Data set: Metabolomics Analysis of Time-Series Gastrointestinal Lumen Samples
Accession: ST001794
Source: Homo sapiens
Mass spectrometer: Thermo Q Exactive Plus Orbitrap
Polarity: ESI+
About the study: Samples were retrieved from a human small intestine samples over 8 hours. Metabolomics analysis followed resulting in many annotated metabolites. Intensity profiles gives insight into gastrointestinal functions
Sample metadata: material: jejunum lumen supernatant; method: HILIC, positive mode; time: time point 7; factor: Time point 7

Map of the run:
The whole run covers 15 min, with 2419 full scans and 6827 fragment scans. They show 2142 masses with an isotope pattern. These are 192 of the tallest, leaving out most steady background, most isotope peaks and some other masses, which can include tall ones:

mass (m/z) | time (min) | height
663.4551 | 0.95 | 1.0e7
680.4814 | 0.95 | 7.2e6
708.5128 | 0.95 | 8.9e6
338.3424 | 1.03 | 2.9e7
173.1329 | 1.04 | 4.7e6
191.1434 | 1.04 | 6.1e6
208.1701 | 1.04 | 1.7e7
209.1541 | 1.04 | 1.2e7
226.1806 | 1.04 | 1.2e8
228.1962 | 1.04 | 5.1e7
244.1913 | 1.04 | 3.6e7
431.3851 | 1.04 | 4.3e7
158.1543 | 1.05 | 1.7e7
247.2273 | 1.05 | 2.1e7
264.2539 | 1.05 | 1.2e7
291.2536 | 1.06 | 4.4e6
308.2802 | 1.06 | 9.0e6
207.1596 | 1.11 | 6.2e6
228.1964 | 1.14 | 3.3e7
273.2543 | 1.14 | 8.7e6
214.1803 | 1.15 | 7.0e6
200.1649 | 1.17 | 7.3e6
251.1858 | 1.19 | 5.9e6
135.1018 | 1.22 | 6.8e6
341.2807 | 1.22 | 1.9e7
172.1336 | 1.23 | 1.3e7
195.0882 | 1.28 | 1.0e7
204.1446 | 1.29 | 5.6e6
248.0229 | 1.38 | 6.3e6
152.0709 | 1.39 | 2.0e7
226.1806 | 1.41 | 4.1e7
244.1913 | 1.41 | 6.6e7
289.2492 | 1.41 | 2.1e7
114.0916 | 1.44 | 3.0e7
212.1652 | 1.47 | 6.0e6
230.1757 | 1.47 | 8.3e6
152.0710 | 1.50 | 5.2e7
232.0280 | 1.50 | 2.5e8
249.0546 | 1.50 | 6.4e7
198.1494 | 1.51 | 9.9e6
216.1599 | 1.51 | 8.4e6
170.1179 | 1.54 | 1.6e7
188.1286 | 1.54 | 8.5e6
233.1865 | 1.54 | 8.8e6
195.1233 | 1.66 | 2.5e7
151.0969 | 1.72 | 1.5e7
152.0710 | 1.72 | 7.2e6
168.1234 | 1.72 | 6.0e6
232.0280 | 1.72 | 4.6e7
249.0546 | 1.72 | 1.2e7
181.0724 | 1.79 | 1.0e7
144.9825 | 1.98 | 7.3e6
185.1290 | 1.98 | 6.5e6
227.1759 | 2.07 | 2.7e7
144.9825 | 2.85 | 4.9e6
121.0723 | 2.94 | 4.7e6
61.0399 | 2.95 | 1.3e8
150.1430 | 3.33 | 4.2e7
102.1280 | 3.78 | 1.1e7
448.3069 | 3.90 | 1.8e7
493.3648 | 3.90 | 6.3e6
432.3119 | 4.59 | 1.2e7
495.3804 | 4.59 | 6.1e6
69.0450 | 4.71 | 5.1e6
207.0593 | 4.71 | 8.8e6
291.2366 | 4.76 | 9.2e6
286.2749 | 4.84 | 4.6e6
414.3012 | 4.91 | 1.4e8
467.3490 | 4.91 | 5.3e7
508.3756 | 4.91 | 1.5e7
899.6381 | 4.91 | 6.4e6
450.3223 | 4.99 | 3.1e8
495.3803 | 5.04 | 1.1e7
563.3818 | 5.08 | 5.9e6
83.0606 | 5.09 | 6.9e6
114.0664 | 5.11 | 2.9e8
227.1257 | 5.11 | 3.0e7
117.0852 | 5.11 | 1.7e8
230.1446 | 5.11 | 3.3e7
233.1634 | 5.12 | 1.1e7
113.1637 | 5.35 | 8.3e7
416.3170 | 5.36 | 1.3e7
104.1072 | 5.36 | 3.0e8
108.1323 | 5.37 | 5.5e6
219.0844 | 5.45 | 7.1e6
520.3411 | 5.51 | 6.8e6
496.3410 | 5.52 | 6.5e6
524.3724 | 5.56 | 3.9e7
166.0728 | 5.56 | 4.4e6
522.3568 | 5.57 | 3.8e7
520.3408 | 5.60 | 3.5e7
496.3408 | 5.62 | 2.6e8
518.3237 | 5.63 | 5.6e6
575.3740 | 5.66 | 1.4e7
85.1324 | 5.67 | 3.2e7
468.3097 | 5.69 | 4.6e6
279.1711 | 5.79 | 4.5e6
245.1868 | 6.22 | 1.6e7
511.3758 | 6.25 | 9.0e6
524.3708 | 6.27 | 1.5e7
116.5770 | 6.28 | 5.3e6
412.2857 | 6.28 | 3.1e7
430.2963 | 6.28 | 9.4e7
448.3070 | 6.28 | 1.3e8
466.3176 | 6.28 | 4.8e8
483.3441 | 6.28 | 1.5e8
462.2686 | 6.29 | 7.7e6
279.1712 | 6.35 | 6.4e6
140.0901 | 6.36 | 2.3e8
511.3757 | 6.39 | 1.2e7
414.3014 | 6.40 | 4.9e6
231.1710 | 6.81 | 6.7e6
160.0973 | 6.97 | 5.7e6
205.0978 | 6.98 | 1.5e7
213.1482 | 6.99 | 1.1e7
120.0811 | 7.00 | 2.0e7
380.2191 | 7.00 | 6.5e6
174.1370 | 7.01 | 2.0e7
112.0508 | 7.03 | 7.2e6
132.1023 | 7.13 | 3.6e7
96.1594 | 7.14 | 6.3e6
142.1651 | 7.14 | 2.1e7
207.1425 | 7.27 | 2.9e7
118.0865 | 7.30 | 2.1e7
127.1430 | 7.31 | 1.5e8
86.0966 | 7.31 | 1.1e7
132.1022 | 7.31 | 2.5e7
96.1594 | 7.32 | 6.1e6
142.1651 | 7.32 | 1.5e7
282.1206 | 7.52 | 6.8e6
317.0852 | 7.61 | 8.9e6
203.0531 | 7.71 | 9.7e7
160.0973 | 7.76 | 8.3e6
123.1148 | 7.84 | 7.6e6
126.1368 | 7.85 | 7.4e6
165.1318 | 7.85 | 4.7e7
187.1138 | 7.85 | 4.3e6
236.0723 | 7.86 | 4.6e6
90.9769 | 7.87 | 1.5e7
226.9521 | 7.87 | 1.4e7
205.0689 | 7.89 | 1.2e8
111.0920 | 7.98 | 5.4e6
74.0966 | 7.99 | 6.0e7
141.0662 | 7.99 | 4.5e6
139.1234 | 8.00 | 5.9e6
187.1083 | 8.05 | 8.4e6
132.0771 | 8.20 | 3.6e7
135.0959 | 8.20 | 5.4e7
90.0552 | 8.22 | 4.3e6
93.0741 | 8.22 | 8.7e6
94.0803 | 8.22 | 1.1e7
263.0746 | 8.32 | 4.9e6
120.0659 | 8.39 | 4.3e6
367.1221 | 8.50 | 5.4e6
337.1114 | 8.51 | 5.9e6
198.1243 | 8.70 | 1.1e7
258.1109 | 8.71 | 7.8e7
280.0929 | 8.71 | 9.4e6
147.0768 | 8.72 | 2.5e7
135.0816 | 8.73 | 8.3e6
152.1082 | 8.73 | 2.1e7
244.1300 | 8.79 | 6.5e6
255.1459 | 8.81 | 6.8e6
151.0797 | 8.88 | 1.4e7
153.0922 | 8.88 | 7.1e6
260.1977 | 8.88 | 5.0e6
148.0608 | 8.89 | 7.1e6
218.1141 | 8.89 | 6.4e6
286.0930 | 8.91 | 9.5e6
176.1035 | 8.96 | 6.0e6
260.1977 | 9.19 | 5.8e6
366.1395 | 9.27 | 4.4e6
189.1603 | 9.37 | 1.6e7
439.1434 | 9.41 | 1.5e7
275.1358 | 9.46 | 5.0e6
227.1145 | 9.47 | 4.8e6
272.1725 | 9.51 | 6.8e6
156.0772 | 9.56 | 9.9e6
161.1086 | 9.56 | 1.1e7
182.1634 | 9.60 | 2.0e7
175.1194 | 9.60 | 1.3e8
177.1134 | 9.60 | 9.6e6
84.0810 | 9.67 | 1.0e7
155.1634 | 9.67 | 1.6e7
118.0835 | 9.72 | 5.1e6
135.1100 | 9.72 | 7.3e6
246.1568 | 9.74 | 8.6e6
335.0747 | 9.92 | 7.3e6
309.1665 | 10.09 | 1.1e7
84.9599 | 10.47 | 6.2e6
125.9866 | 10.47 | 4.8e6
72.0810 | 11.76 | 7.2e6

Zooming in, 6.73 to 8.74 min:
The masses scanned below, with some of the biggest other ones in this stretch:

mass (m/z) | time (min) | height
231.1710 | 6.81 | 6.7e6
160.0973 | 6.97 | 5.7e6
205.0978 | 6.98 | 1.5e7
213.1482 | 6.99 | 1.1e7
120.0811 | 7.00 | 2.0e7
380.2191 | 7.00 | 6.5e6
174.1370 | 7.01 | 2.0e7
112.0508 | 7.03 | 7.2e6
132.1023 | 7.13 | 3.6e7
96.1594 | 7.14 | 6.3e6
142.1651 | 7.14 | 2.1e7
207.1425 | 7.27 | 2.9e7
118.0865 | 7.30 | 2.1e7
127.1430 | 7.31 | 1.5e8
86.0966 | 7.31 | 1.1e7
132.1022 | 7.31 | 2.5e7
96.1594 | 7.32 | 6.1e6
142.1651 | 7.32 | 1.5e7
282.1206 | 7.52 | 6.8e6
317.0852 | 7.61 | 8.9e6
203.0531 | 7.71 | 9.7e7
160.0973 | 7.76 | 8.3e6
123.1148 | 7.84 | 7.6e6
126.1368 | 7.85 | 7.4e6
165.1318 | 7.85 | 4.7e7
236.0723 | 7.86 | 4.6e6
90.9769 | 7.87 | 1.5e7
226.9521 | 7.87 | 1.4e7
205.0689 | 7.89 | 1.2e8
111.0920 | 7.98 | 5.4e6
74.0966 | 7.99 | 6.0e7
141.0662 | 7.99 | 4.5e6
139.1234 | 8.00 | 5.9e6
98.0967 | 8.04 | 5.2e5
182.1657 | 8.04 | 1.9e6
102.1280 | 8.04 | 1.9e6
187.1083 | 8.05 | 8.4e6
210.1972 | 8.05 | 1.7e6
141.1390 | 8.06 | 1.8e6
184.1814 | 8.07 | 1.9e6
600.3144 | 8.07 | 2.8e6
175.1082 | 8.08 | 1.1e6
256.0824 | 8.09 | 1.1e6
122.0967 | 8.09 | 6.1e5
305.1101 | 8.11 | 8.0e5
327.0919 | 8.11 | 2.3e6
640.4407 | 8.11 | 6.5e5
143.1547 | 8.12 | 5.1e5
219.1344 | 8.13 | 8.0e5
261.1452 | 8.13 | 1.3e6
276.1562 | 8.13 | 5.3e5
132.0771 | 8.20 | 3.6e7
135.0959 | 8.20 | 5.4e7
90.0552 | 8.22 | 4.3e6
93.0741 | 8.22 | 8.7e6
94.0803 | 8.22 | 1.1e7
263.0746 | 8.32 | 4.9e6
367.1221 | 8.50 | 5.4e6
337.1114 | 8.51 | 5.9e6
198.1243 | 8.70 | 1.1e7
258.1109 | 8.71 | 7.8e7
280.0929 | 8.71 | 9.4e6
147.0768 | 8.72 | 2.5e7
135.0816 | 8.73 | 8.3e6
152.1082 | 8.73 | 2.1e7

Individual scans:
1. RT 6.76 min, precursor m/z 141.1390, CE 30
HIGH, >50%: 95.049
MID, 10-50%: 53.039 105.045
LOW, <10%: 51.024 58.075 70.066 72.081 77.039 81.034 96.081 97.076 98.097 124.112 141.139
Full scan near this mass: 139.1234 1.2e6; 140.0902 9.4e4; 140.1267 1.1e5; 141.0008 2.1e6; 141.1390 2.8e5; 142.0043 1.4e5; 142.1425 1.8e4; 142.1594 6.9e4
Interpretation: Ion C8H17N2+, likely [M+H]+ of C8H16N2; structure open. Much of the strong signal is not assigned to this ion. The spectrum may be mixed.

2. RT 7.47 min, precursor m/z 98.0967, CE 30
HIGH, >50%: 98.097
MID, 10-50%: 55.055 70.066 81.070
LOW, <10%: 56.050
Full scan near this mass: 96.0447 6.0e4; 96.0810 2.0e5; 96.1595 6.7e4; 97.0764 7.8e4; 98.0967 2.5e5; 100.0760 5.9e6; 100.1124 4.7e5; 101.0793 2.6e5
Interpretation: The ion is C6H12N+. Confidence 1.00.
Annotated peaks: 55.055: C4H7+ (C2H5N lost); 56.050: C3H6N+ (C3H6 lost); 70.066: C4H8N+ (C2H4 lost); 81.070: C6H9+ (NH3 lost); 98.097: precursor

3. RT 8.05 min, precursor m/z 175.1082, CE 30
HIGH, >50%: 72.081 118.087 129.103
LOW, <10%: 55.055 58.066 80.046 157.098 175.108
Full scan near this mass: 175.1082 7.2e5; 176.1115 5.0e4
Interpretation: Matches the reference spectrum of Gly-Val. Formula C7H14N2O3, ion [M+H]+, structure CC(C)C(N=C(O)CN)C(=O)O. Alternative with the same formula: CC(CC(N)=O)NC(C)C(=O)O.
Annotated peaks: 55.055: C4H7+ (C3H8N2O3 lost); 72.081: C4H10N+ (C3H5NO3 lost); 118.087: C5H12NO2+ (C2H3NO lost); 129.103: C6H13N2O+ (CH2O2 lost); 157.098: C7H13N2O2+ (H2O lost); 175.108: precursor

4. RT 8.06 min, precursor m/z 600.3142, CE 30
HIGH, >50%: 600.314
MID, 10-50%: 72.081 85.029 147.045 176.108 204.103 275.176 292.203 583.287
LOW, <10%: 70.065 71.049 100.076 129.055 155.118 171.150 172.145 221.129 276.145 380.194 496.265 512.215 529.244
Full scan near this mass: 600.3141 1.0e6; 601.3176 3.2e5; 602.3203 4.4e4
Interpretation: Precursor ion composition C28H46N3O11+; no structure assigned.
Annotated peaks: 70.065: C4H8N+; 71.049: C4H7O+; 72.081: C4H10N+; 85.029: C4H5O2+; 100.076: C5H10NO+; 129.055: C6H9O3+; 147.045: C9H7O2+; 155.118: C8H15N2O+; 171.150: C9H19N2O+; 172.145: C8H18N3O+; 176.108: C11H14NO+; 204.103: C12H14NO2+; 221.129: C12H17N2O2+; 275.176: C16H23N2O2+; 276.145: C12H22NO6+; 292.203: C16H26N3O2+; 496.265: C24H38N3O8+ (C4H8O3 lost); 512.215: C24H34NO11+ (C4H12N2 lost); 583.287: C28H43N2O11+ (NH3 lost); 600.314: precursor

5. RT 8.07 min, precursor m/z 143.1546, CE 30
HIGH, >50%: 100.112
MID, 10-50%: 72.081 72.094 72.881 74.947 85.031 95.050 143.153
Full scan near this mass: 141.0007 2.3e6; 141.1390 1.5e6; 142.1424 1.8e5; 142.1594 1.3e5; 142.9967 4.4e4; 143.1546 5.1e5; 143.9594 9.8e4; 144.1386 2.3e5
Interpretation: The ion is C8H19N2+. Confidence 0.99.
Annotated peaks: 72.081: C4H10N+ (C4H9N lost); 100.112: C6H14N+ (C2H5N lost)

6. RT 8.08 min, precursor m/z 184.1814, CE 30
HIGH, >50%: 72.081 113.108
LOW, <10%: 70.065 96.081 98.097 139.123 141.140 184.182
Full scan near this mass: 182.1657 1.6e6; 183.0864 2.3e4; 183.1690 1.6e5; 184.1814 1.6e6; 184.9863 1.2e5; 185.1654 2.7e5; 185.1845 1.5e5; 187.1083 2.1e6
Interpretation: The ion is C10H22N3+. Confidence 1.00.
Annotated peaks: 72.081: C4H10N+ (C6H12N2 lost); 96.081: C6H10N+ (C4H12N2 lost); 113.108: C6H13N2+ (C4H9N lost); 139.123: C8H15N2+ (C2H7N lost); 184.182: precursor

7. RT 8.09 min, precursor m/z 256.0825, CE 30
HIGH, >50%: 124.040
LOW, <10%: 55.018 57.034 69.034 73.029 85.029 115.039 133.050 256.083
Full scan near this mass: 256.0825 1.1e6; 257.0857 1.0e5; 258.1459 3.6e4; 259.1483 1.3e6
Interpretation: Likely ribosylnicotinic acid, O=C([O-])c1ccc[n+](C2OC(CO)C(O)C2O)c1 (C11H14NO6, [M]+). Confidence 0.83. Likely class: Organooxygen compounds.
Annotated peaks: 124.040: C6H6NO2+ (*[n+]1cccc(C(=O)[O-])c1); 133.050: C5H9O4+ (*C1OC(CO)C(O)C1O); 256.083: precursor
Candidates for C11H13NO6 [M]+, with the chance of each: ribosylnicotinic acid, O=C([O-])c1ccc[n+](C2OC(CO)C(O)C2O)c1, p=0.83; other, p=0.17

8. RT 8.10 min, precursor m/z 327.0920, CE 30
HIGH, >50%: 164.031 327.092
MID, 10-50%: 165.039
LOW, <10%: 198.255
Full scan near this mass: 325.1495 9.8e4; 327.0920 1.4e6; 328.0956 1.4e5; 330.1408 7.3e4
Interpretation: Likely Vicine, Nc1nc(N)c(OC2OC(CO)C(O)C(O)C2O)c(=O)[nH]1 or a close isomer (C10H16N4O7, [M+Na]+). Confidence 0.75.
Annotated peaks: 164.031: C3H6N3O5+ (C7H10NNaO2 lost); 165.039: C4H6N4NaO2+ (C6H10O5 lost); 327.092: precursor
Candidates for C10H16N4O7 [M+Na]+, with the chance of each: Vicine, Nc1nc(N)c(OC2OC(CO)C(O)C(O)C2O)c(=O)[nH]1, p=0.20; other, p=0.80

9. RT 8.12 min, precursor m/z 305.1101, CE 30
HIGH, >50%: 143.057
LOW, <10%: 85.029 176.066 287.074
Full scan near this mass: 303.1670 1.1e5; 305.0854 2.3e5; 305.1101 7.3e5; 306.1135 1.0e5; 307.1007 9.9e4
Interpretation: Comes out with scan 8, and the two masses fit one molecule, C10H16N4O7, as [M+Na]+ there and [M+H]+ here. So this ion is probably C10H17N4O7+.
Annotated peaks: 143.057: C4H7N4O2+ (C6H10O5 lost)
Candidates for C10H16N4O7 [M+H]+, with the chance of each: Vicine, Nc1nc(N)c(OC2OC(CO)C(O)C(O)C2O)c(=O)[nH]1, p=0.21; other, p=0.79

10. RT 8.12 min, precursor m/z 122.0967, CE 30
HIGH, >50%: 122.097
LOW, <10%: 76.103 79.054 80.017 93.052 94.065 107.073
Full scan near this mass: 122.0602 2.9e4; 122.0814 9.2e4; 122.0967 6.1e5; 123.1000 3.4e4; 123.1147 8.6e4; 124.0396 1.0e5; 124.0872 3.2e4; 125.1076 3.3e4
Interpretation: Ion C8H12N+, likely [M+H]+ of C8H11N; structure open. Confidence 0.92.
Annotated peaks: 79.054: C6H7+ (C2H5N lost); 94.065: C6H8N+ (C2H4 lost); 107.073: C7H9N+•; 122.097: precursor

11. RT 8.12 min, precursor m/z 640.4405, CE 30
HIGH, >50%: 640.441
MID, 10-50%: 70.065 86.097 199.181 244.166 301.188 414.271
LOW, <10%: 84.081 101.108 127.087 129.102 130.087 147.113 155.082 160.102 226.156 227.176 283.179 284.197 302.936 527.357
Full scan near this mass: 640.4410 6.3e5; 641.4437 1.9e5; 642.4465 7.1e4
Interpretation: Fragments with one fitting formula: 155.082 C7H11N2O2+, 147.113 C6H15N2O2+, 129.102 C6H13N2O+, 127.087 C6H11N2O+, 86.097 C5H12N+, 84.081 C5H10N+, 70.065 C4H8N+. Often a marker: 86.097 (leucine or isoleucine immonium), 84.081 (lysine or pipecolate immonium), 70.065 (proline immonium); isomers are possible. No confident formula. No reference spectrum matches.

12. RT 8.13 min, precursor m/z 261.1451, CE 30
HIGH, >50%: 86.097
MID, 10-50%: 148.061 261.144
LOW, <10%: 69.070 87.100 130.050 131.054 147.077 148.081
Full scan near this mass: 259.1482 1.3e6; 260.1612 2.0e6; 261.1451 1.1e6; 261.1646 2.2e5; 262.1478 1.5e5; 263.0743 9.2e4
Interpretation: Ion C11H21N2O5+, likely [M+H]+ of C11H20N2O5; structure open. Confidence 0.98.
Annotated peaks: 86.097: C5H12N+ (C6H9NO5 lost); 147.077: C5H11N2O3+ (C6H10O2 lost); 148.061: C5H10NO4+ (C6H11NO lost); 261.144: precursor
Candidates for C11H20N2O5 [M+H]+, with the chance of each: Isoleucylglutamate, CCC(C)C(N)C(=O)NC(CCC(=O)O)C(=O)O, p=0.16; Leu-Glu, CC(C)CC(N)C(=O)NC(CCC(=O)O)C(=O)O, p=0.08; other, p=0.76

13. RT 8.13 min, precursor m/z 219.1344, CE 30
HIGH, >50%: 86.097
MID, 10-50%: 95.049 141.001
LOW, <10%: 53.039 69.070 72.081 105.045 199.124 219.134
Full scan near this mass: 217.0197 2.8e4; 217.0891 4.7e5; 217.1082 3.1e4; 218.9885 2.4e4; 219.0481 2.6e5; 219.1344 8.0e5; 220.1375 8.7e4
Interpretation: The ion is C9H19N2O4+. Confidence 1.00.
Annotated peaks: 53.039: C4H5+ (C5H14N2O4 lost); 72.081: C4H10N+ (C5H9NO4 lost); 86.097: C5H12N+ (C4H7NO4 lost); 95.049: C6H7O+; 105.045: C6H5N2+; 219.134: precursor

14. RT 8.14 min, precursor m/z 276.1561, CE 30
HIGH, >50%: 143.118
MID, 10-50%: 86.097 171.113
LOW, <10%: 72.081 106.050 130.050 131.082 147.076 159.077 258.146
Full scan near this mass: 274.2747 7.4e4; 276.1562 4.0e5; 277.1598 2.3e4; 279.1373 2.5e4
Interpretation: Ion C11H22N3O5+, likely [M+H]+ of C11H21N3O5; structure open. Confidence 1.00. Likely class: Polypeptides.
Annotated peaks: 86.097: C5H12N+ (C6H10N2O5 lost); 106.050: C3H8NO3+ (C8H14N2O2 lost); 131.082: C5H11N2O2+ (C6H11NO3 lost); 143.118: C7H15N2O+ (C4H7NO4 lost); 159.077: C6H11N2O3+ (C5H11NO2 lost); 171.113: C8H15N2O2+ (C3H7NO3 lost); 258.146: C11H20N3O4+ (H2O lost)

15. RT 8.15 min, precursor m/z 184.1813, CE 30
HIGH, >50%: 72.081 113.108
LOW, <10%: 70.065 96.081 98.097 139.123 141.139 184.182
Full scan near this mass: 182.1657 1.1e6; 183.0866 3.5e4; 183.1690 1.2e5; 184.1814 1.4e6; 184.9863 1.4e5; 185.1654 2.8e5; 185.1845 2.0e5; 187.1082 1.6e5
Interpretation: The ion is C10H22N3+. Confidence 1.00.
Annotated peaks: 70.065: C4H8N+ (C6H14N2 lost); 72.081: C4H10N+ (C6H12N2 lost); 96.081: C6H10N+ (C4H12N2 lost); 113.108: C6H13N2+ (C4H9N lost); 139.123: C8H15N2+ (C2H7N lost); 184.182: precursor

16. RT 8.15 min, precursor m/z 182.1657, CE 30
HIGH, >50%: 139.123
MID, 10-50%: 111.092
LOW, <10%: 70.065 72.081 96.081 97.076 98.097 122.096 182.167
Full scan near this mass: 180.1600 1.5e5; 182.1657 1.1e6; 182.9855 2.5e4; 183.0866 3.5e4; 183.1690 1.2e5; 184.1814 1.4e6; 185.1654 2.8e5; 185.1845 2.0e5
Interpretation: Ion C10H20N3+, likely [M+H]+ of C10H19N3; structure open. Confidence 0.82.
Annotated peaks: 72.081: C4H10N+ (C6H10N2 lost); 97.076: C5H9N2+ (C5H11N lost); 98.097: C6H12N+ (C4H8N2 lost); 111.092: C6H11N2+ (C4H9N lost); 139.123: C8H15N2+ (C2H5N lost); 182.167: precursor

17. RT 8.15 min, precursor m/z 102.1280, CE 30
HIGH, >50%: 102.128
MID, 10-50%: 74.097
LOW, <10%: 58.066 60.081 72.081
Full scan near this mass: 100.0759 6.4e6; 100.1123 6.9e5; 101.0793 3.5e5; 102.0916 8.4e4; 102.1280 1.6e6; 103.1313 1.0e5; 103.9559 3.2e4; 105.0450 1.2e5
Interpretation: The ion is C6H16N+. Confidence 1.00. Likely class: Organonitrogen compounds.
Annotated peaks: 58.066: C3H8N+ (C3H8 lost); 60.081: C3H10N+ (C3H6 lost); 72.081: C4H10N+ (C2H6 lost); 74.097: C4H12N+ (C2H4 lost); 102.128: precursor

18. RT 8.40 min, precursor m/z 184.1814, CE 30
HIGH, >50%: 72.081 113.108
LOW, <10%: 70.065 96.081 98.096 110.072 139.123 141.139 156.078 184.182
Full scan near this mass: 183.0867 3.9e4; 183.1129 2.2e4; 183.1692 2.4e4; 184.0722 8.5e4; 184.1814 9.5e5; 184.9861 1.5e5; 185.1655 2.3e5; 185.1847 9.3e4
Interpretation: The ion is C10H22N3+. Confidence 1.00.
Annotated peaks: 70.065: C4H8N+ (C6H14N2 lost); 72.081: C4H10N+ (C6H12N2 lost); 96.081: C6H10N+ (C4H12N2 lost); 113.108: C6H13N2+ (C4H9N lost); 139.123: C8H15N2+ (C2H7N lost); 184.182: precursor

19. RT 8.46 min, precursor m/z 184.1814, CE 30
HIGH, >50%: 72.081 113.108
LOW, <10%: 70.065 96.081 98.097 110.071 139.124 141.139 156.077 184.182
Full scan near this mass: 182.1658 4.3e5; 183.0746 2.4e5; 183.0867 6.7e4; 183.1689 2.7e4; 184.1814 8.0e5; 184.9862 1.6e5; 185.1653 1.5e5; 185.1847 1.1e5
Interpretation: The ion is C10H22N3+. Confidence 1.00.
Annotated peaks: 72.081: C4H10N+ (C6H12N2 lost); 96.081: C6H10N+ (C4H12N2 lost); 113.108: C6H13N2+ (C4H9N lost); 139.124: C8H15N2+ (C2H7N lost); 184.182: precursor

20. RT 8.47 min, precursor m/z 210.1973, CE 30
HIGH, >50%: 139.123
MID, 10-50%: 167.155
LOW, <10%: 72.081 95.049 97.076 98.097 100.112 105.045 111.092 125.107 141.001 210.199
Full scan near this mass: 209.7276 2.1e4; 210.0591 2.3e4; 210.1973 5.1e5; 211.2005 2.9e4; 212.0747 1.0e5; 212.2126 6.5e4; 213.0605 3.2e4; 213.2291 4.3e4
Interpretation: The ion is C12H24N3+. Confidence 0.98.
Annotated peaks: 72.081: C4H10N+ (C8H14N2 lost); 97.076: C5H9N2+ (C7H15N lost); 98.097: C6H12N+ (C6H12N2 lost); 100.112: C6H14N+ (C6H10N2 lost); 111.092: C6H11N2+ (C6H13N lost); 139.123: C8H15N2+ (C4H9N lost); 167.155: C10H19N2+ (C2H5N lost); 210.199: precursor

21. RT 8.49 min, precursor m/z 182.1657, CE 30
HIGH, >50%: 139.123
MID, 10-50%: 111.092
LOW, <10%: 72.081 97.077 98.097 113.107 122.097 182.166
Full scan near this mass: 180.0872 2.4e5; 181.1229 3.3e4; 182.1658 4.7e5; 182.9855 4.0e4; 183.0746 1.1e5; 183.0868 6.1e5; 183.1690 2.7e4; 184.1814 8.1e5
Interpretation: Ion C10H20N3+, likely [M+H]+ of C10H19N3; structure open. Confidence 0.82.
Annotated peaks: 72.081: C4H10N+ (C6H10N2 lost); 97.077: C5H9N2+ (C5H11N lost); 98.097: C6H12N+ (C4H8N2 lost); 111.092: C6H11N2+ (C4H9N lost); 139.123: C8H15N2+ (C2H5N lost); 182.166: precursor

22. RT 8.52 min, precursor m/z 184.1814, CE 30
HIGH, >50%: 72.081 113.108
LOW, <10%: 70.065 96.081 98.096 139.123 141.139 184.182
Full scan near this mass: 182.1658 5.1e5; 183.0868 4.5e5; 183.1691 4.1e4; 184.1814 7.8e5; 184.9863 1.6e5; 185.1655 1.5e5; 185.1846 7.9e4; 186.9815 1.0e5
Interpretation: The ion is C10H22N3+. Confidence 1.00.
Annotated peaks: 72.081: C4H10N+ (C6H12N2 lost); 96.081: C6H10N+ (C4H12N2 lost); 113.108: C6H13N2+ (C4H9N lost); 139.123: C8H15N2+ (C2H7N lost); 184.182: precursor

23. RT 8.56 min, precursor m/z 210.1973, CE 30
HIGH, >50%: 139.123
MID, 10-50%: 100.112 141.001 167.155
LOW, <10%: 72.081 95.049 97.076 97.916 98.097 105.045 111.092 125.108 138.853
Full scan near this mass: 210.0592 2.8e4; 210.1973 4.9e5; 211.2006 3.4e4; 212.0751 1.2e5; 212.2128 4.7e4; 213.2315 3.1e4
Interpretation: The ion is C12H24N3+. Confidence 0.98.
Annotated peaks: 72.081: C4H10N+ (C8H14N2 lost); 100.112: C6H14N+ (C6H10N2 lost); 111.092: C6H11N2+ (C6H13N lost); 139.123: C8H15N2+ (C4H9N lost); 167.155: C10H19N2+ (C2H5N lost)

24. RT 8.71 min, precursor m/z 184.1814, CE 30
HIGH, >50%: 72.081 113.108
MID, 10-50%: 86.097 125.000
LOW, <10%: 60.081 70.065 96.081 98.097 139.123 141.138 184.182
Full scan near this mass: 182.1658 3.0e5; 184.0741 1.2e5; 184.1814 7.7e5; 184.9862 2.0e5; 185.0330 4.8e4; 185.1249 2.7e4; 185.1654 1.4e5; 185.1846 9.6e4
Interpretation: The ion is C10H22N3+. Confidence 1.00.
Annotated peaks: 60.081: C3H10N+ (C7H12N2 lost); 72.081: C4H10N+ (C6H12N2 lost); 86.097: C5H12N+ (C5H10N2 lost); 96.081: C6H10N+ (C4H12N2 lost); 113.108: C6H13N2+ (C4H9N lost); 139.123: C8H15N2+ (C2H7N lost); 184.182: precursor

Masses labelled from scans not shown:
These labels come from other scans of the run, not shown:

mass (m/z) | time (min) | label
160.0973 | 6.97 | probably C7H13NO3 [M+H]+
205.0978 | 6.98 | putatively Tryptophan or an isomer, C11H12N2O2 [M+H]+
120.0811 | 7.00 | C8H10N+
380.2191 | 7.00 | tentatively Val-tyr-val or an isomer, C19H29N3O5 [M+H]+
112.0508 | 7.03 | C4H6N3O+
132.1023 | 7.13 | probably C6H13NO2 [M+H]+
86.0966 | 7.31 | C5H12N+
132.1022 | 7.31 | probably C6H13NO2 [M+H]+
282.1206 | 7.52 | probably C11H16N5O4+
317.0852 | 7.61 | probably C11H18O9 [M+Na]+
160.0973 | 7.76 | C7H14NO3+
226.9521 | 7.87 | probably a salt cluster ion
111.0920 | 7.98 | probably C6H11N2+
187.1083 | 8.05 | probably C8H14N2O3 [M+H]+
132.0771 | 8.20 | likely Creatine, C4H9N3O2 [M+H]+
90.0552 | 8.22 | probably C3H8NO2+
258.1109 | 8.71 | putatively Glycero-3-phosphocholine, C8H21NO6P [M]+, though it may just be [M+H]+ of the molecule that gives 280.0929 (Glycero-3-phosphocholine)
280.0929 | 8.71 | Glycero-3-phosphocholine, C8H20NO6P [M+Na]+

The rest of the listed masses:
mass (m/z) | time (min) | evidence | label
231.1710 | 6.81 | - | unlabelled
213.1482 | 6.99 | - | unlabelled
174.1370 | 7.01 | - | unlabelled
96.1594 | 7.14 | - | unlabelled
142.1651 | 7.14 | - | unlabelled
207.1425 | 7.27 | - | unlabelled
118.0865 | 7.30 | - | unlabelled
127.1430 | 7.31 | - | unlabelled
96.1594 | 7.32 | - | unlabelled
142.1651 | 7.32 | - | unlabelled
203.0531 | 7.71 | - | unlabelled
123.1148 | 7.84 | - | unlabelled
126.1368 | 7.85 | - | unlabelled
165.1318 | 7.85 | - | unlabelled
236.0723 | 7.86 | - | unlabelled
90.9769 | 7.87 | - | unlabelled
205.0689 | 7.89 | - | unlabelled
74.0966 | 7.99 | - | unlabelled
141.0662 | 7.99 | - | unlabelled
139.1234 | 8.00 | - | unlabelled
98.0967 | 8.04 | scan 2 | C6H12N+
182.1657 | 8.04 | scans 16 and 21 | probably C10H19N3 [M+H]+
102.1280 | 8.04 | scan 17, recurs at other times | C6H16N+ (perhaps background, or a peak's tail)
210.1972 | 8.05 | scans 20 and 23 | C12H24N3+
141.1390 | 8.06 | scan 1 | probably C8H16N2 [M+H]+ (the spectrum may be mixed)
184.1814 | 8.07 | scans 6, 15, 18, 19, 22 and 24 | C10H22N3+
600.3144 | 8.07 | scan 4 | C28H46N3O11+
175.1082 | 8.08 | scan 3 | putatively Gly-Val or an isomer, C7H14N2O3 [M+H]+
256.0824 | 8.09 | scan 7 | likely ribosylnicotinic acid, C11H14NO6 [M]+
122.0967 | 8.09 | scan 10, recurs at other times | probably C8H11N [M+H]+ (perhaps background, or a peak's tail)
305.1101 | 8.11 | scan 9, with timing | probably [M+H]+ of the molecule that gives 327.0919 (likely Vicine or an isomer)
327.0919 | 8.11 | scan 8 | likely Vicine or an isomer, C10H16N4O7 [M+Na]+
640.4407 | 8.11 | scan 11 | unlabelled
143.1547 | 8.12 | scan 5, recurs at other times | C8H19N2+ (perhaps background, or a peak's tail)
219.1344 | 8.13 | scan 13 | C9H19N2O4+
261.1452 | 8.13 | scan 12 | probably C11H20N2O5 [M+H]+
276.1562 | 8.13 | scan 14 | probably C11H21N3O5 [M+H]+
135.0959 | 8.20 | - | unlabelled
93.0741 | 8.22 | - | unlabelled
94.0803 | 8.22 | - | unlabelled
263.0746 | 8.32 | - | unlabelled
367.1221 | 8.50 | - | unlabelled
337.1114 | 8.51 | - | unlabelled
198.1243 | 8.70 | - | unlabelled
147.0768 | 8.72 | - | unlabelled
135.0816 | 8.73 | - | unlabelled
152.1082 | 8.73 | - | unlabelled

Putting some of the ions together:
- At 8.11 min, 2 masses probably come from one molecule, likely Vicine or an isomer (C10H16N4O7): 327.0919 [M+Na]+ and 305.1101 [M+H]+.